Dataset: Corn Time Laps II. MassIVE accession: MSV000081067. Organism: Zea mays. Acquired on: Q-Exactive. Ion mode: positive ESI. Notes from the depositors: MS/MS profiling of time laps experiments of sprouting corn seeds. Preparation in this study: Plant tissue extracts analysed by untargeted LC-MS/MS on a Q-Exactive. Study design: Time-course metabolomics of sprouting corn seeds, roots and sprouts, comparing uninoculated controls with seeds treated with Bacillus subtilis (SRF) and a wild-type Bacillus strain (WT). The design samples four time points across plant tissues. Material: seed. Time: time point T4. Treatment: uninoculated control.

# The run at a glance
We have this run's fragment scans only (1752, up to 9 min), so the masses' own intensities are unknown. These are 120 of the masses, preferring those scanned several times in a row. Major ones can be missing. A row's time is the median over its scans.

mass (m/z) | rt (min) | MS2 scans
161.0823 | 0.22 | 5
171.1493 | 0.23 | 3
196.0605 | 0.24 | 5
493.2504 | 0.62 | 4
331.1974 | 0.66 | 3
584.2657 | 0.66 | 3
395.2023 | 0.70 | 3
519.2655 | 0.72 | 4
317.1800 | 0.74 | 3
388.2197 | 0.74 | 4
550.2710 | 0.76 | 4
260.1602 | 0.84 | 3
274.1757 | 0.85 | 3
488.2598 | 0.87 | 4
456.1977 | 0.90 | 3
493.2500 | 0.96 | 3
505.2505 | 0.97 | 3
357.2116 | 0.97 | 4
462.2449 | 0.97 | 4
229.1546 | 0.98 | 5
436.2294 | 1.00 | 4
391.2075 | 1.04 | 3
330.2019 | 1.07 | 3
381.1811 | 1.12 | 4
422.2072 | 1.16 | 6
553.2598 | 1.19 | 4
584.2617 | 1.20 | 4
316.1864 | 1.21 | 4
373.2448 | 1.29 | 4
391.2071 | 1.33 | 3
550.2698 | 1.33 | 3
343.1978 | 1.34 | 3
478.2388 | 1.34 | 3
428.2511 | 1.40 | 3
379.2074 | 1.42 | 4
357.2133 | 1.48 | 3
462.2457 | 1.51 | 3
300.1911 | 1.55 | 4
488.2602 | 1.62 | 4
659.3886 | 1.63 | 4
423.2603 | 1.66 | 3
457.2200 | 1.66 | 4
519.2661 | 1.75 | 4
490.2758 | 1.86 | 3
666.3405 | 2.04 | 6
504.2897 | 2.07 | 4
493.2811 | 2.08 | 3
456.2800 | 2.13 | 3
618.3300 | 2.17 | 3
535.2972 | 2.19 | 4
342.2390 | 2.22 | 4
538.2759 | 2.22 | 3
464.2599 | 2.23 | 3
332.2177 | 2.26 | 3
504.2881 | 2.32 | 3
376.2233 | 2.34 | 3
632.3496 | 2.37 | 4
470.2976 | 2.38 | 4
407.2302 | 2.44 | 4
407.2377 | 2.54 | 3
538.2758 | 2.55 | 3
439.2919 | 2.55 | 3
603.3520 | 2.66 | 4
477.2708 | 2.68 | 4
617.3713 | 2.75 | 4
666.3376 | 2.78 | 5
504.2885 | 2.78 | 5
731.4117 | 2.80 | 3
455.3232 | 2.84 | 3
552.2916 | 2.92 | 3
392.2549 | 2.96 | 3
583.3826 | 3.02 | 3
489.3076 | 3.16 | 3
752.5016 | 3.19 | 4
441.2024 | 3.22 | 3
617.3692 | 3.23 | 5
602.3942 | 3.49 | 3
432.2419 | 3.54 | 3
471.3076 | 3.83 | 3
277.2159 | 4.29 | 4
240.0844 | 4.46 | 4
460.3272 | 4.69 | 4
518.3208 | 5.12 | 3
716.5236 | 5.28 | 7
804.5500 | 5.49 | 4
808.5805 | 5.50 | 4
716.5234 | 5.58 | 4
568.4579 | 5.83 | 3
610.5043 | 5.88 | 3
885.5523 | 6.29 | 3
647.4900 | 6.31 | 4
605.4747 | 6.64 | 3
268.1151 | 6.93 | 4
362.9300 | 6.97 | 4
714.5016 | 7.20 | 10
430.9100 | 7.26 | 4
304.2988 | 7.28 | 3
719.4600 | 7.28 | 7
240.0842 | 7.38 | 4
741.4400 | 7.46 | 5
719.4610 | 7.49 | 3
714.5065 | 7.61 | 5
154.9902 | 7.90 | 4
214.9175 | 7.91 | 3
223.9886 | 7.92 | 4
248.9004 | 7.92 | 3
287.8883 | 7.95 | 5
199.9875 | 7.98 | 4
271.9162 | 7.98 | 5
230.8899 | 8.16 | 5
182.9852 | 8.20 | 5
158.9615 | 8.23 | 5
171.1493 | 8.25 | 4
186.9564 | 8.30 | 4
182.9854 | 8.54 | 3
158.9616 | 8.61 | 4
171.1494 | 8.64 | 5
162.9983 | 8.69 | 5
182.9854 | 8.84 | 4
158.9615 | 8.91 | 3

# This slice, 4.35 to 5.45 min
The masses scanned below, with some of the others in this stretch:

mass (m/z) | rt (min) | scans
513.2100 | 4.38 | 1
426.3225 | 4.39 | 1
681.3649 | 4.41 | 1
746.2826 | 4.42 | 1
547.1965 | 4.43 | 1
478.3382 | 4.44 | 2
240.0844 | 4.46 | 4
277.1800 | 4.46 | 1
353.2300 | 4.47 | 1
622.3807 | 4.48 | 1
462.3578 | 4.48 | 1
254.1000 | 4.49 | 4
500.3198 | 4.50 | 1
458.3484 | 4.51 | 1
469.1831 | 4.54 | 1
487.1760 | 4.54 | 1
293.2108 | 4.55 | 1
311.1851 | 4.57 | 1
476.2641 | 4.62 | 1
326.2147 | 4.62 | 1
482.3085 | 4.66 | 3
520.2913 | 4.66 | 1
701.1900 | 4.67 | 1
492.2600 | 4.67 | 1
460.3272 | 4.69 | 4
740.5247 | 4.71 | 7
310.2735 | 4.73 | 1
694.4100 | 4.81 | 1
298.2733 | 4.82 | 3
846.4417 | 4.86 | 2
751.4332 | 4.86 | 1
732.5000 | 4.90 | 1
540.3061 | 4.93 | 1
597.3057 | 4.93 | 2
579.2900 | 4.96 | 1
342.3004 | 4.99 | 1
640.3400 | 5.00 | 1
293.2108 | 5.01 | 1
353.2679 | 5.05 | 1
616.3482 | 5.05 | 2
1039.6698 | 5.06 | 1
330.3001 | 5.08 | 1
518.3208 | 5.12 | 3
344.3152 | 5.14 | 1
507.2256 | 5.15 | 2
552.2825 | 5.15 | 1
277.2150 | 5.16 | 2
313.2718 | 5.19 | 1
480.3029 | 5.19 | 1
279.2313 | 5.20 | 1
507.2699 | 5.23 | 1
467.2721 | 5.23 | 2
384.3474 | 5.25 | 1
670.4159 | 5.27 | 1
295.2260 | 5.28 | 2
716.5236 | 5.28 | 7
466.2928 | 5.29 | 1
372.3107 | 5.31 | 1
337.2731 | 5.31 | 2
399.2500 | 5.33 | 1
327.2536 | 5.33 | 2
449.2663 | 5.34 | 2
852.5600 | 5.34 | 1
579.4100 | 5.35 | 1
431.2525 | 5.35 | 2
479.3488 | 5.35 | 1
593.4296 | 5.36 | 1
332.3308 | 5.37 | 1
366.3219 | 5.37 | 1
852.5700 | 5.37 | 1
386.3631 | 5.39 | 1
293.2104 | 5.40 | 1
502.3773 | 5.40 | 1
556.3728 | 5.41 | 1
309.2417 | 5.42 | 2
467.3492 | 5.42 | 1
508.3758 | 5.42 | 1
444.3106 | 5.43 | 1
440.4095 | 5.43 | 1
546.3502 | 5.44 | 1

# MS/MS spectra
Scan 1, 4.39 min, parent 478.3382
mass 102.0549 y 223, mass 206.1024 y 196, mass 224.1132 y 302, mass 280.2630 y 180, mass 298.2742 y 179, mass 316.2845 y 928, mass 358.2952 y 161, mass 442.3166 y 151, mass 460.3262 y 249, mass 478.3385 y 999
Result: A weak lead: HexCer 18:0;O2, C24H47NO8, [M+H]+.
Peak assignments:
478.3385 C24H48NO8+ precursor
460.3262 C24H46NO7+
442.3166 C24H44NO6+
358.2952 C20H40NO4+
316.2845 C18H38NO3+
298.2742 C18H36NO2+
280.2630 C18H34NO+
224.1132 C8H18NO6+
206.1024 C8H16NO5+
102.0549 C4H8NO2+

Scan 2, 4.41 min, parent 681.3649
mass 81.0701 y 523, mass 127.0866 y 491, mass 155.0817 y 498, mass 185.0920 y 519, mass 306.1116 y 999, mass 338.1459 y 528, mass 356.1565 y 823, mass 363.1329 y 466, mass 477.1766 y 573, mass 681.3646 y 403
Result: Small ions: 81.0701 C6H9+.

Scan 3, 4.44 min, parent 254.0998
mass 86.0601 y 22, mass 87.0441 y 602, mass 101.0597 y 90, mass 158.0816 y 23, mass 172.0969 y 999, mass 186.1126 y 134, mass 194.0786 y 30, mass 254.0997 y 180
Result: [M+Na]+ of C10H17NO5; best candidate, uncertain: 2-[acetyl(2-acetyloxyethyl)amino]ethyl acetate, CC(=O)OCCN(CCOC(C)=O)C(C)=O.
Chance of each structure for C10H17NO5 [M+Na]+:
65% 2-[acetyl(2-acetyloxyethyl)amino]ethyl acetate, CC(=O)OCCN(CCOC(C)=O)C(C)=O
35% not listed
Peak assignments:
254.0997 C10H17NNaO5+ precursor
186.1126 C9H16NO3+
172.0969 C8H14NO3+
101.0597 C5H9O2+
87.0441 C4H7O2+

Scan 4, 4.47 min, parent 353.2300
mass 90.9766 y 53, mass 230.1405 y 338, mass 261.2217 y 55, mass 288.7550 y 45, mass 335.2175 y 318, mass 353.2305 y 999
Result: Ion formula C18H34NaO5+; adduct and structure open. A better scan would help confirm this.

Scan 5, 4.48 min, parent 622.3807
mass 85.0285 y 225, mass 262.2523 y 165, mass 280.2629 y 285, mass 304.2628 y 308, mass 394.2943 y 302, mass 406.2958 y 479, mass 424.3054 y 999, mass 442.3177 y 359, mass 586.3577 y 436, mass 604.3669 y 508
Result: C30H56NO12+; most likely C30H55NO12 as [M+H]+. No structure assigned.
Peak assignments:
604.3669 C30H54NO11+
586.3577 C30H52NO10+
442.3177 C24H44NO6+
424.3054 C24H42NO5+
394.2943 C23H40NO4+
304.2628 C20H34NO+
280.2629 C18H34NO+
262.2523 C18H32N+
85.0285 C4H5O2+

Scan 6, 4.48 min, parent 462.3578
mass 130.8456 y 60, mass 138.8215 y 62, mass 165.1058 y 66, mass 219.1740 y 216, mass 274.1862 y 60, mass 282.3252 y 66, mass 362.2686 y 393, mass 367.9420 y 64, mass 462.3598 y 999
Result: Tentative composition C28H48NO4+.
Chance of each structure for C28H47NO4 [M+H]+:
14% CCCCc1cc(CCC(=O)OCCN2C(C)(C)CC(O)CC2(C)C)cc(CCCC)c1O
3% COC(=O)C1CCC2C3CCC4CC(O)C(OC)CC4(C)C3C(NC3CCCCC3)CC12C
83% not listed
Peak assignments:
462.3598 C28H48NO4+ precursor
362.2686 C22H36NO3+
219.1740 C15H23O+

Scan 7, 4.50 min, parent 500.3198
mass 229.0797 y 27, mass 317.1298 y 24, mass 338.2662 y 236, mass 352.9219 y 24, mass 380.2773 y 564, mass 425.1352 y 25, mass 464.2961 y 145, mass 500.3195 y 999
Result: Appears at about the same time as scan 1, and the two masses fit one molecule, C24H47NO8, as [M+H]+ there and [M+Na]+ here. The ion is then C24H47NNaO8+.
Peak assignments:
500.3195 C24H47NNaO8+ precursor
380.2773 C20H39NNaO4+
338.2662 C18H37NNaO3+

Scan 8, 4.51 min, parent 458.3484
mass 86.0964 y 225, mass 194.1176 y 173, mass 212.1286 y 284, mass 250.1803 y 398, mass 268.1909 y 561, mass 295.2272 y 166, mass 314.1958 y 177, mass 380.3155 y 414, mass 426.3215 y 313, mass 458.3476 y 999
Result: Losses from the precursor: CH4O to 426.3215. Ranked ion formulas (unconfirmed): C25H48NO6+ 0.56. Under C25H48NO6+: assigned product ions: 426.3215 C24H44NO5+, 380.3155 C23H42NO3+, 314.1958 C16H28NO5+, 295.2272 C18H31O3+, 268.1909 C15H26NO3+, 250.1803 C15H24NO2+, 212.1286 C11H18NO3+, 194.1176 C11H16NO2+, 86.0964 C5H12N+.

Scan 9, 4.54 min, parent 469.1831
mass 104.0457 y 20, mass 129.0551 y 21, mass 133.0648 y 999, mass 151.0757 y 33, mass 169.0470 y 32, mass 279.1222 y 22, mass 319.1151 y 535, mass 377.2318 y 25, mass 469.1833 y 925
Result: Tentative composition C24H30NaO8+.
Peak assignments:
469.1833 C24H30NaO8+ precursor
319.1151 C15H20NaO6+
133.0648 C9H9O+

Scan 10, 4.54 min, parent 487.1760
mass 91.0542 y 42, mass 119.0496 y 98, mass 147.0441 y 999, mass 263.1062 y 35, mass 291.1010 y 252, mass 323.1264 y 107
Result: C29H27O7+; most likely C29H26O7 as [M+H]+. No structure assigned.
Peak assignments:
323.1264 C20H19O4+
291.1010 C19H15O3+
147.0441 C9H7O2+
119.0496 C8H7O+
91.0542 C7H7+

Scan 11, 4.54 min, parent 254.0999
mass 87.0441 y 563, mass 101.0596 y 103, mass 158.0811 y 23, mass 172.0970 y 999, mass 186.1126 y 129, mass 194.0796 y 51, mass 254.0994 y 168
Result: [M+Na]+ of C10H17NO5; best candidate, uncertain: 2-[acetyl(2-acetyloxyethyl)amino]ethyl acetate, CC(=O)OCCN(CCOC(C)=O)C(C)=O.
Chance of each structure for C10H17NO5 [M+Na]+:
65% 2-[acetyl(2-acetyloxyethyl)amino]ethyl acetate, CC(=O)OCCN(CCOC(C)=O)C(C)=O
35% not listed
Peak assignments:
254.0994 C10H17NNaO5+ precursor
194.0796 C8H13NNaO3+
186.1126 C9H16NO3+
172.0970 C8H14NO3+
101.0596 C5H9O2+
87.0441 C4H7O2+

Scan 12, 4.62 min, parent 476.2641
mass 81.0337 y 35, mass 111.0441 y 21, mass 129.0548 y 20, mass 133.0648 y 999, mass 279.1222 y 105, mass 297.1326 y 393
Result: Tentative composition C26H38NO7+.
Peak assignments:
297.1326 C15H21O6+
279.1222 C15H19O5+
133.0648 C9H9O+

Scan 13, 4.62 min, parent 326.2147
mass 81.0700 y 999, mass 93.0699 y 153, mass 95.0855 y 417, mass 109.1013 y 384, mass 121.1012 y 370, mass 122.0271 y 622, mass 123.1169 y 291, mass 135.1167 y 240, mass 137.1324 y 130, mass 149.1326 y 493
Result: [M+H]+ of C18H31NO2S, probably S-farnesylcysteine, CC(C)=CCCC(C)=CCCC(C)=CCSCC(N)C(=O)O.
Chance of each structure for C18H31NO2S [M+H]+:
70% S-farnesylcysteine, CC(C)=CCCC(C)=CCCC(C)=CCSCC(N)C(=O)O
8% CC(C)=CCCC(C)=CCCC(C)=CCNC(CS)C(=O)O
22% not listed
Peak assignments:
149.1326 C11H17+
137.1324 C10H17+ (*CC=C(C)CCC=C(C)C)
135.1167 C10H15+
123.1169 C9H15+ (*C=C(C)CCC=C(C)C)
122.0271 C3H8NO2S+
121.1012 C9H13+
109.1013 C8H13+
95.0855 C7H11+
93.0699 C7H9+
81.0700 C6H9+

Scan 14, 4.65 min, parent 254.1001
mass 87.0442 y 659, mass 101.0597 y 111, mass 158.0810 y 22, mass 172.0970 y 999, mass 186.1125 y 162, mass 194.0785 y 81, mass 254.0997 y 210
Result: [M+Na]+ of C10H17NO5; best candidate, uncertain: 2-[acetyl(2-acetyloxyethyl)amino]ethyl acetate, CC(=O)OCCN(CCOC(C)=O)C(C)=O.
Chance of each structure for C10H17NO5 [M+Na]+:
65% 2-[acetyl(2-acetyloxyethyl)amino]ethyl acetate, CC(=O)OCCN(CCOC(C)=O)C(C)=O
35% not listed
Peak assignments:
254.0997 C10H17NNaO5+ precursor
194.0785 C8H13NNaO3+
186.1125 C9H16NO3+
172.0970 C8H14NO3+
101.0597 C5H9O2+
87.0442 C4H7O2+

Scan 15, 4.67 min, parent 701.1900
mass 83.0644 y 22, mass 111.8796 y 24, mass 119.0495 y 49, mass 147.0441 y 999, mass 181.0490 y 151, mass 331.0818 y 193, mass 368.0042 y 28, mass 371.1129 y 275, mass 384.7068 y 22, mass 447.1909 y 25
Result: Ranked ion formulas (unconfirmed): C38H34KN2O9+ 0.14.

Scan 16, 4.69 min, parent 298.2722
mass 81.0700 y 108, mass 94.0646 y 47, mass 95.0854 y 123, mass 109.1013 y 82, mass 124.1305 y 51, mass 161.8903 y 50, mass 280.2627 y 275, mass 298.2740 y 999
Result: Tentative composition C18H36NO2+.
Peak assignments:
298.2740 C18H36NO2+ precursor
280.2627 C18H34NO+
109.1013 C8H13+
95.0854 C7H11+
94.0646 C6H8N+
81.0700 C6H9+

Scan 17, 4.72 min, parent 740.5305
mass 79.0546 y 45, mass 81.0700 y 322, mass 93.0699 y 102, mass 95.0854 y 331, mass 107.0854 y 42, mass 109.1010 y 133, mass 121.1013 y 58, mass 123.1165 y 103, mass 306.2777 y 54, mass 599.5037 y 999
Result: Ranked ion formulas (unconfirmed): C41H74NO10+ 0.55. If right, neutral C41H73NO10, [M+H]+. Under C41H74NO10+: fragment formulas: 599.5037 C39H67O4+, 306.2777 C20H36NO+, 123.1165 C9H15+, 121.1013 C9H13+, 109.1010 C8H13+, 107.0854 C8H11+, 95.0854 C7H11+, 93.0699 C7H9+, 81.0700 C6H9+, 79.0546 C6H7+.

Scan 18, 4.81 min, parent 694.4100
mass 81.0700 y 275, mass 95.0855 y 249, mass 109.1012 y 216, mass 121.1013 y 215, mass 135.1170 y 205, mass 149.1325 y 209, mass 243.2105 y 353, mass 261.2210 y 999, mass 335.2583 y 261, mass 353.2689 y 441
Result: Small ions: 149.1325 C11H17+, 135.1170 C10H15+, 121.1013 C9H13+, 109.1012 C8H13+, 95.0855 C7H11+, 81.0700 C6H9+. Ranked ion formulas (unconfirmed): C44H56NO6+ 0.08.

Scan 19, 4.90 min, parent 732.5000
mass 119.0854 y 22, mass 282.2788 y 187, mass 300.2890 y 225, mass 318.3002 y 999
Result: Ranked ion formulas (unconfirmed): C49H66NO4+ 0.15.

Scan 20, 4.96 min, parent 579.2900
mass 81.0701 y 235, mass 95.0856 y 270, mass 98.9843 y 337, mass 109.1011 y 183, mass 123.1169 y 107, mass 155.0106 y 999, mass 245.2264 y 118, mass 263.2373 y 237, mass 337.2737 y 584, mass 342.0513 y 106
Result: Tentative composition C27H48O11P+.
Peak assignments:
337.2737 C21H37O3+
263.2373 C18H31O+
245.2264 C18H29+
155.0106 C3H8O5P+
123.1169 C9H15+
109.1011 C8H13+
98.9843 H4O4P+
95.0856 C7H11+
81.0701 C6H9+

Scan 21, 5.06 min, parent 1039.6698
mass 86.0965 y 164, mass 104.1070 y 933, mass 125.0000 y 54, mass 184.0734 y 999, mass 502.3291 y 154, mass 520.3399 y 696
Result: Tentative composition C52H101N2O14P2+. Likely class: Glycerophospholipids.
Peak assignments:
184.0734 C5H15NO4P+
125.0000 C2H6O4P+
104.1070 C5H14NO+
86.0965 C5H12N+

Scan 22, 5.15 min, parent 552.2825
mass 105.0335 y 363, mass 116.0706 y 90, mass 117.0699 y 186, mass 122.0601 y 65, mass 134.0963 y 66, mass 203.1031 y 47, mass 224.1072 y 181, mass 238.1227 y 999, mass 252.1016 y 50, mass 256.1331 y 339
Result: C34H38N3O4+; most likely C34H34N2O4 as [M+NH4]+. No structure assigned.
Chance of each structure for C34H34N2O4 [M+NH4]+:
14% O=C(NC(COC(=O)C(CCCc1ccccc1)NC(=O)c1ccccc1)Cc1ccccc1)c1ccccc1 (in silico)
86% not listed
Peak assignments:
256.1331 C16H18NO2+
252.1016 C16H14NO2+
238.1227 C16H16NO+
224.1072 C15H14NO+
203.1031 C8H15N2O4+
134.0963 C9H12N+
122.0601 C7H8NO+
117.0699 C9H9+
116.0706 C5H10NO2+
105.0335 C7H5O+

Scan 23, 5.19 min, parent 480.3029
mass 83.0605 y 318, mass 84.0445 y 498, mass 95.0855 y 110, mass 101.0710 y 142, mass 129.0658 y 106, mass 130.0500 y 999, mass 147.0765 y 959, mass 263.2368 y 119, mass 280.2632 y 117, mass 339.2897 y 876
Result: Small ions: 147.0765 C5H11N2O3+, 130.0500 C5H8NO3+, 129.0658 C5H9N2O2+, 101.0710 C4H9N2O+, 95.0855 C7H11+, 84.0445 C4H6NO+, 83.0605 C4H7N2+. Often a marker: 84.0445 (glutamate or glutamine fragment); isomers are possible.

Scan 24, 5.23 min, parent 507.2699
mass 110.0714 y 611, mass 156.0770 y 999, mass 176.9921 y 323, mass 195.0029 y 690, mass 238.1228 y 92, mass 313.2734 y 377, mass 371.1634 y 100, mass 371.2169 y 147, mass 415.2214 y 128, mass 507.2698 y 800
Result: Ion formula C22H45NaO9P+; adduct and structure open.

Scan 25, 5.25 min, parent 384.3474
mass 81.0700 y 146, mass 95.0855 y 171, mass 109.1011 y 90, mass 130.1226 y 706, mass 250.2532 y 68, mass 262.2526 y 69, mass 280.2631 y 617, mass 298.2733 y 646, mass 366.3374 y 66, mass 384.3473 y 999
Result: A weak lead: Cer 23:1;O2, C23H45NO3, [M+H]+.
Peak assignments:
384.3473 C23H46NO3+ precursor
366.3374 C23H44NO2+
298.2733 C18H36NO2+
280.2631 C18H34NO+
250.2532 C17H32N+
130.1226 C7H16NO+
109.1011 C8H13+
95.0855 C7H11+
81.0700 C6H9+

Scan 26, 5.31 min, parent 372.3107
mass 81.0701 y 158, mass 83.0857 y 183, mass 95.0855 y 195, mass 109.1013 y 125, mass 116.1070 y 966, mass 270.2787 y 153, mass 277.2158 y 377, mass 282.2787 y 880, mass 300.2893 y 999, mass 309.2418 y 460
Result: Tentative composition C21H42NO4+.
Peak assignments:
309.2418 C19H33O3+
300.2893 C18H38NO2+
282.2787 C18H36NO+
277.2158 C18H29O2+
270.2787 C17H36NO+
116.1070 C6H14NO+
109.1013 C8H13+
95.0855 C7H11+
83.0857 C6H11+
81.0701 C6H9+

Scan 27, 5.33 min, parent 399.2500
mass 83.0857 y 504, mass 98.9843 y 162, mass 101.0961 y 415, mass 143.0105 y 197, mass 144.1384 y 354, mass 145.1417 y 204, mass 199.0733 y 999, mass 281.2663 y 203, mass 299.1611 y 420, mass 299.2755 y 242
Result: [M+H]+ of C18H39O7P, probably Tri(butoxyethyl)phosphate, CCCCOCCOP(=O)(OCCOCCCC)OCCOCCCC. Likely class: Organic phosphoric acids and derivatives.
Chance of each structure for C18H39O7P [M+H]+:
90% Tri(butoxyethyl)phosphate, CCCCOCCOP(=O)(OCCOCCCC)OCCOCCCC
10% not listed
Peak assignments:
299.1611 C12H28O6P+ (*OP(=O)(OCCOCCCC)OCCOCCCC)
199.0733 C6H16O5P+
143.0105 C2H8O5P+
101.0961 C6H13O+ (*CCOCCCC)
98.9843 H4O4P+
83.0857 C6H11+

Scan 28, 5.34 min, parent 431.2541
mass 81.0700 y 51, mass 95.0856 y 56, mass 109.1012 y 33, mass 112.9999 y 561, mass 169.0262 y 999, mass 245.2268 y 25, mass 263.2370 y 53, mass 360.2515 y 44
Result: Tentative composition C22H40O6P+. This ion alone may not settle the call.
Peak assignments:
263.2370 C18H31O+
169.0262 C4H10O5P+
112.9999 CH6O4P+
95.0856 C7H11+
81.0700 C6H9+

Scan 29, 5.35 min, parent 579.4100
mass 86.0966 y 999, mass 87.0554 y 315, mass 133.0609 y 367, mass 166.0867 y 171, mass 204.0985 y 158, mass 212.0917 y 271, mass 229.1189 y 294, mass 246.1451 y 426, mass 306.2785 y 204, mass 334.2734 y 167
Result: Small ions: 87.0554 C3H7N2O+, 86.0966 C5H12N+. Ranked ion formulas (unconfirmed): C31H55N4O6+ 0.11.

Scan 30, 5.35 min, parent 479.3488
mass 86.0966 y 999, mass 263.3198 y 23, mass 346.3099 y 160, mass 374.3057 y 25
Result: Small ions: 86.0966 C5H12N+. Often a marker: 86.0966 (leucine or isoleucine immonium); isomers are possible. Ranked ion formulas (unconfirmed): C27H47N2O5+ 0.28.

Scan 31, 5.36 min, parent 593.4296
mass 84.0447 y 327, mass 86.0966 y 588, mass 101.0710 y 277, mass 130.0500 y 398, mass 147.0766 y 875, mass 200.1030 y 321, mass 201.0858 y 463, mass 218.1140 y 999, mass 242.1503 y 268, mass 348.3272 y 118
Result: Tentative composition C32H57N4O6+.
Peak assignments:
348.3272 C23H42NO+
242.1503 C11H20N3O3+
218.1140 C8H16N3O4+
200.1030 C8H14N3O3+
147.0766 C5H11N2O3+
130.0500 C5H8NO3+
101.0710 C4H9N2O+
86.0966 C5H12N+
84.0447 C4H6NO+

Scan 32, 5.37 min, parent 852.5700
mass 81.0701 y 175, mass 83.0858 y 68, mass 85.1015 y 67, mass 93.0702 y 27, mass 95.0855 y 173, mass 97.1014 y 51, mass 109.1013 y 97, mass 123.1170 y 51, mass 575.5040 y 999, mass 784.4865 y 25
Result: Tentative composition C43H82NO15+. The call may need more than this one scan.
Peak assignments:
575.5040 C37H67O4+
123.1170 C9H15+
109.1013 C8H13+
97.1014 C7H13+
95.0855 C7H11+
85.1015 C6H13+
83.0858 C6H11+
81.0701 C6H9+

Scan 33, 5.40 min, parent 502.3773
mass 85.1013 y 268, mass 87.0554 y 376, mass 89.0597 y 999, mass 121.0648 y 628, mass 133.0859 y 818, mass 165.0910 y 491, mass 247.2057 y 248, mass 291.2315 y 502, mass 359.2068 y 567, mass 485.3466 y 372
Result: C27H52NO7+; most likely C27H48O7 as [M+NH4]+. No structure assigned.
Chance of each structure for C27H48O7 [M+NH4]+:
21% CCCCCCC(C)(C)c1ccc(OCCOCCOCCOCCOCCOCCO)cc1
14% CCCCCCCCCc1ccc(OCCOCCOCCOCCOCCOCCO)cc1
65% not listed
Peak assignments:
485.3466 C27H49O7+
359.2068 C18H31O7+
247.2057 C17H27O+
165.0910 C10H13O2+
121.0648 C8H9O+
85.1013 C6H13+

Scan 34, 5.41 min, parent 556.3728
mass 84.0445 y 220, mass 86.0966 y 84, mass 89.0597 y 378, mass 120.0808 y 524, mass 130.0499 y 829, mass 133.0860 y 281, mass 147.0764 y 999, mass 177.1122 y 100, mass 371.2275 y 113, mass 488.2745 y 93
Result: Tentative composition C32H50N3O5+.
Chance of each structure for C32H49N3O5 [M+H]+:
9% CCCCCC=CCC=CCCCCCCCC(=O)NC(Cc1ccccc1)C(=O)NC(CCC(N)=O)C(=O)O (in silico)
5% CCCCCC=CCC=CCCCCCCCC(=O)NC(CCC(N)=O)C(=O)NC(Cc1ccccc1)C(=O)O (in silico)
86% not listed
Peak assignments:
147.0764 C5H11N2O3+
130.0499 C5H8NO3+
120.0808 C8H10N+
86.0966 C5H12N+
84.0445 C4H6NO+

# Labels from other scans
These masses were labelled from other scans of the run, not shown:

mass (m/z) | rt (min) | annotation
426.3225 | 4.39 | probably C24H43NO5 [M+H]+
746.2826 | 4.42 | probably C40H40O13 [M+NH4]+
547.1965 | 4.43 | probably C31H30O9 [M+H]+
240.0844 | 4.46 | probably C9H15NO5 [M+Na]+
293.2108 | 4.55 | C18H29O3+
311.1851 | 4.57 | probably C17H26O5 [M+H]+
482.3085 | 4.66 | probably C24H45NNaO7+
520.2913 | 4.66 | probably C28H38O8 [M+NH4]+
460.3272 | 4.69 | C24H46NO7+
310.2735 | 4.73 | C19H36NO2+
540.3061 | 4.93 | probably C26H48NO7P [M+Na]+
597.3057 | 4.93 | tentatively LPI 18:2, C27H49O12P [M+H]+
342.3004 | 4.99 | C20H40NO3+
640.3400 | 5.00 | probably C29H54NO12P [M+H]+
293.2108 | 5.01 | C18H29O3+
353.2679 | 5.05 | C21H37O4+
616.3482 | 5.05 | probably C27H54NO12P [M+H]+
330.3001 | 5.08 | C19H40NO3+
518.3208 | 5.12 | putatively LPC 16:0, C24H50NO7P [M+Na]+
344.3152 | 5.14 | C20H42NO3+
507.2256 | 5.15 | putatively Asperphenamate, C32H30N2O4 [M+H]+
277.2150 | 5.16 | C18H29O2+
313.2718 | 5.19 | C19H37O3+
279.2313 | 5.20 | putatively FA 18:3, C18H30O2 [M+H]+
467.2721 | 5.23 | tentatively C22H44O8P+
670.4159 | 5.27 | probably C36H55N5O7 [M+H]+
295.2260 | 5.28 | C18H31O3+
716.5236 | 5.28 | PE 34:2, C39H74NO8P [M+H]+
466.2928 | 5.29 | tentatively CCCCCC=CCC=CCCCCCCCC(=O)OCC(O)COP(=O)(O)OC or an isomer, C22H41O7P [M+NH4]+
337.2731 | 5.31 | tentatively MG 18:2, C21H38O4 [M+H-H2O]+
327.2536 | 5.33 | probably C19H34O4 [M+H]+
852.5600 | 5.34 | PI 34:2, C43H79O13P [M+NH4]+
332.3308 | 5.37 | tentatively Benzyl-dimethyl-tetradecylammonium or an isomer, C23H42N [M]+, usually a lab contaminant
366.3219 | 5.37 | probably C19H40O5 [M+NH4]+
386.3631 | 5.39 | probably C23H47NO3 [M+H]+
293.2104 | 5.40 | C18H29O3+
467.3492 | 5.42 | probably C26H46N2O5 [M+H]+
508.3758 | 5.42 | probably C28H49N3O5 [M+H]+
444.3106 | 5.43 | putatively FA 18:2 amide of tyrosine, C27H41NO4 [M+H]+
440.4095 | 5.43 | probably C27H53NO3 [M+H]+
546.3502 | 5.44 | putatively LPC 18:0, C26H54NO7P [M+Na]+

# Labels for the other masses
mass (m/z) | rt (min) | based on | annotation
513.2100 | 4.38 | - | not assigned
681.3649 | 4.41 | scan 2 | not assigned
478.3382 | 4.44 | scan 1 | tentatively HexCer 18:0;O2, C24H47NO8 [M+H]+
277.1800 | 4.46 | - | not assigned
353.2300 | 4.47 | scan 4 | probably C18H34NaO5+
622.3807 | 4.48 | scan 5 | probably C30H55NO12 [M+H]+
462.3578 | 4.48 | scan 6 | tentatively C28H48NO4+
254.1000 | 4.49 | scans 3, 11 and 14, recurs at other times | tentatively 2-[acetyl(2-acetyloxyethyl)amino]ethyl acetate, C10H17NO5 [M+Na]+, usually a lab contaminant (perhaps background, or a peak's tail)
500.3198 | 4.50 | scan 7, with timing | probably [M+Na]+ of the molecule that gives 478.3382 (tentatively HexCer 18:0;O2)
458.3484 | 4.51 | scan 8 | not assigned
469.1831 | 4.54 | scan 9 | tentatively C24H30NaO8+
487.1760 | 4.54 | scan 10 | probably C29H26O7 [M+H]+
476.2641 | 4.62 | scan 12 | tentatively C26H38NO7+
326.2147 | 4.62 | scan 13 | likely S-farnesylcysteine, C18H31NO2S [M+H]+
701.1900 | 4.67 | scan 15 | not assigned
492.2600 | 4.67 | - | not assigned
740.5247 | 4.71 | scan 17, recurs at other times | not assigned (perhaps background, or a peak's tail)
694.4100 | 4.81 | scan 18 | not assigned
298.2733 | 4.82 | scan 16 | tentatively C18H36NO2+
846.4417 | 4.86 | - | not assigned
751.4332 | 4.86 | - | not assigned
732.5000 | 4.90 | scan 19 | not assigned
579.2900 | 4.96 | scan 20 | tentatively C27H48O11P+
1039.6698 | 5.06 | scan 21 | tentatively C52H101N2O14P2+
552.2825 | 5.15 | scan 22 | probably C34H34N2O4 [M+NH4]+
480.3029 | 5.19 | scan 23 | not assigned
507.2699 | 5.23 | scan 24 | probably C22H45NaO9P+
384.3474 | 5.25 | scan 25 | tentatively Cer 23:1;O2, C23H45NO3 [M+H]+
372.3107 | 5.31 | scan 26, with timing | probably [M+NH4]+ of the molecule that gives 337.2731 (tentatively MG 18:2)
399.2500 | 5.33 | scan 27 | likely Tri(butoxyethyl)phosphate, C18H39O7P [M+H]+, usually a lab contaminant
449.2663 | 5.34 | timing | probably [M+H]+ of the molecule that gives 466.2928 (tentatively CCCCCC=CCC=CCCCCCCCC(=O)OCC(O)COP(=O)(O)OC or an isomer)
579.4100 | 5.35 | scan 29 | not assigned
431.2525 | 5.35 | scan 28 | tentatively C22H40O6P+
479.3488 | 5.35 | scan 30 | not assigned
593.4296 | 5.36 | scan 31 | tentatively C32H57N4O6+
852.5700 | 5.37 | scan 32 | tentatively C43H82NO15+
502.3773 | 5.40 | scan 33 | probably C27H48O7 [M+NH4]+
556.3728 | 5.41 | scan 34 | tentatively C32H50N3O5+
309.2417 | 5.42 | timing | probably [M+H-H2O]+ of the molecule that gives 327.2536 (C19H34O4)

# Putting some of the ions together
- At 4.44 min, 2 masses probably come from one molecule, tentatively HexCer 18:0;O2 (C24H47NO8): 478.3382 [M+H]+ and 500.3198 [M+Na]+.
- At 5.29 min, 2 masses probably come from one molecule, tentatively CCCCCC=CCC=CCCCCCCCC(=O)OCC(O)COP(=O)(O)OC or an isomer (C22H41O7P): 466.2928 [M+NH4]+ and 449.2663 [M+H]+.
- At 5.31 min, 2 masses probably come from one molecule, tentatively MG 18:2 (C21H38O4): 337.2731 [M+H-H2O]+ and 372.3107 [M+NH4]+.
- At 5.33 min, 2 masses probably come from one molecule, C19H34O4: 327.2536 [M+H]+ and 309.2417 [M+H-H2O]+.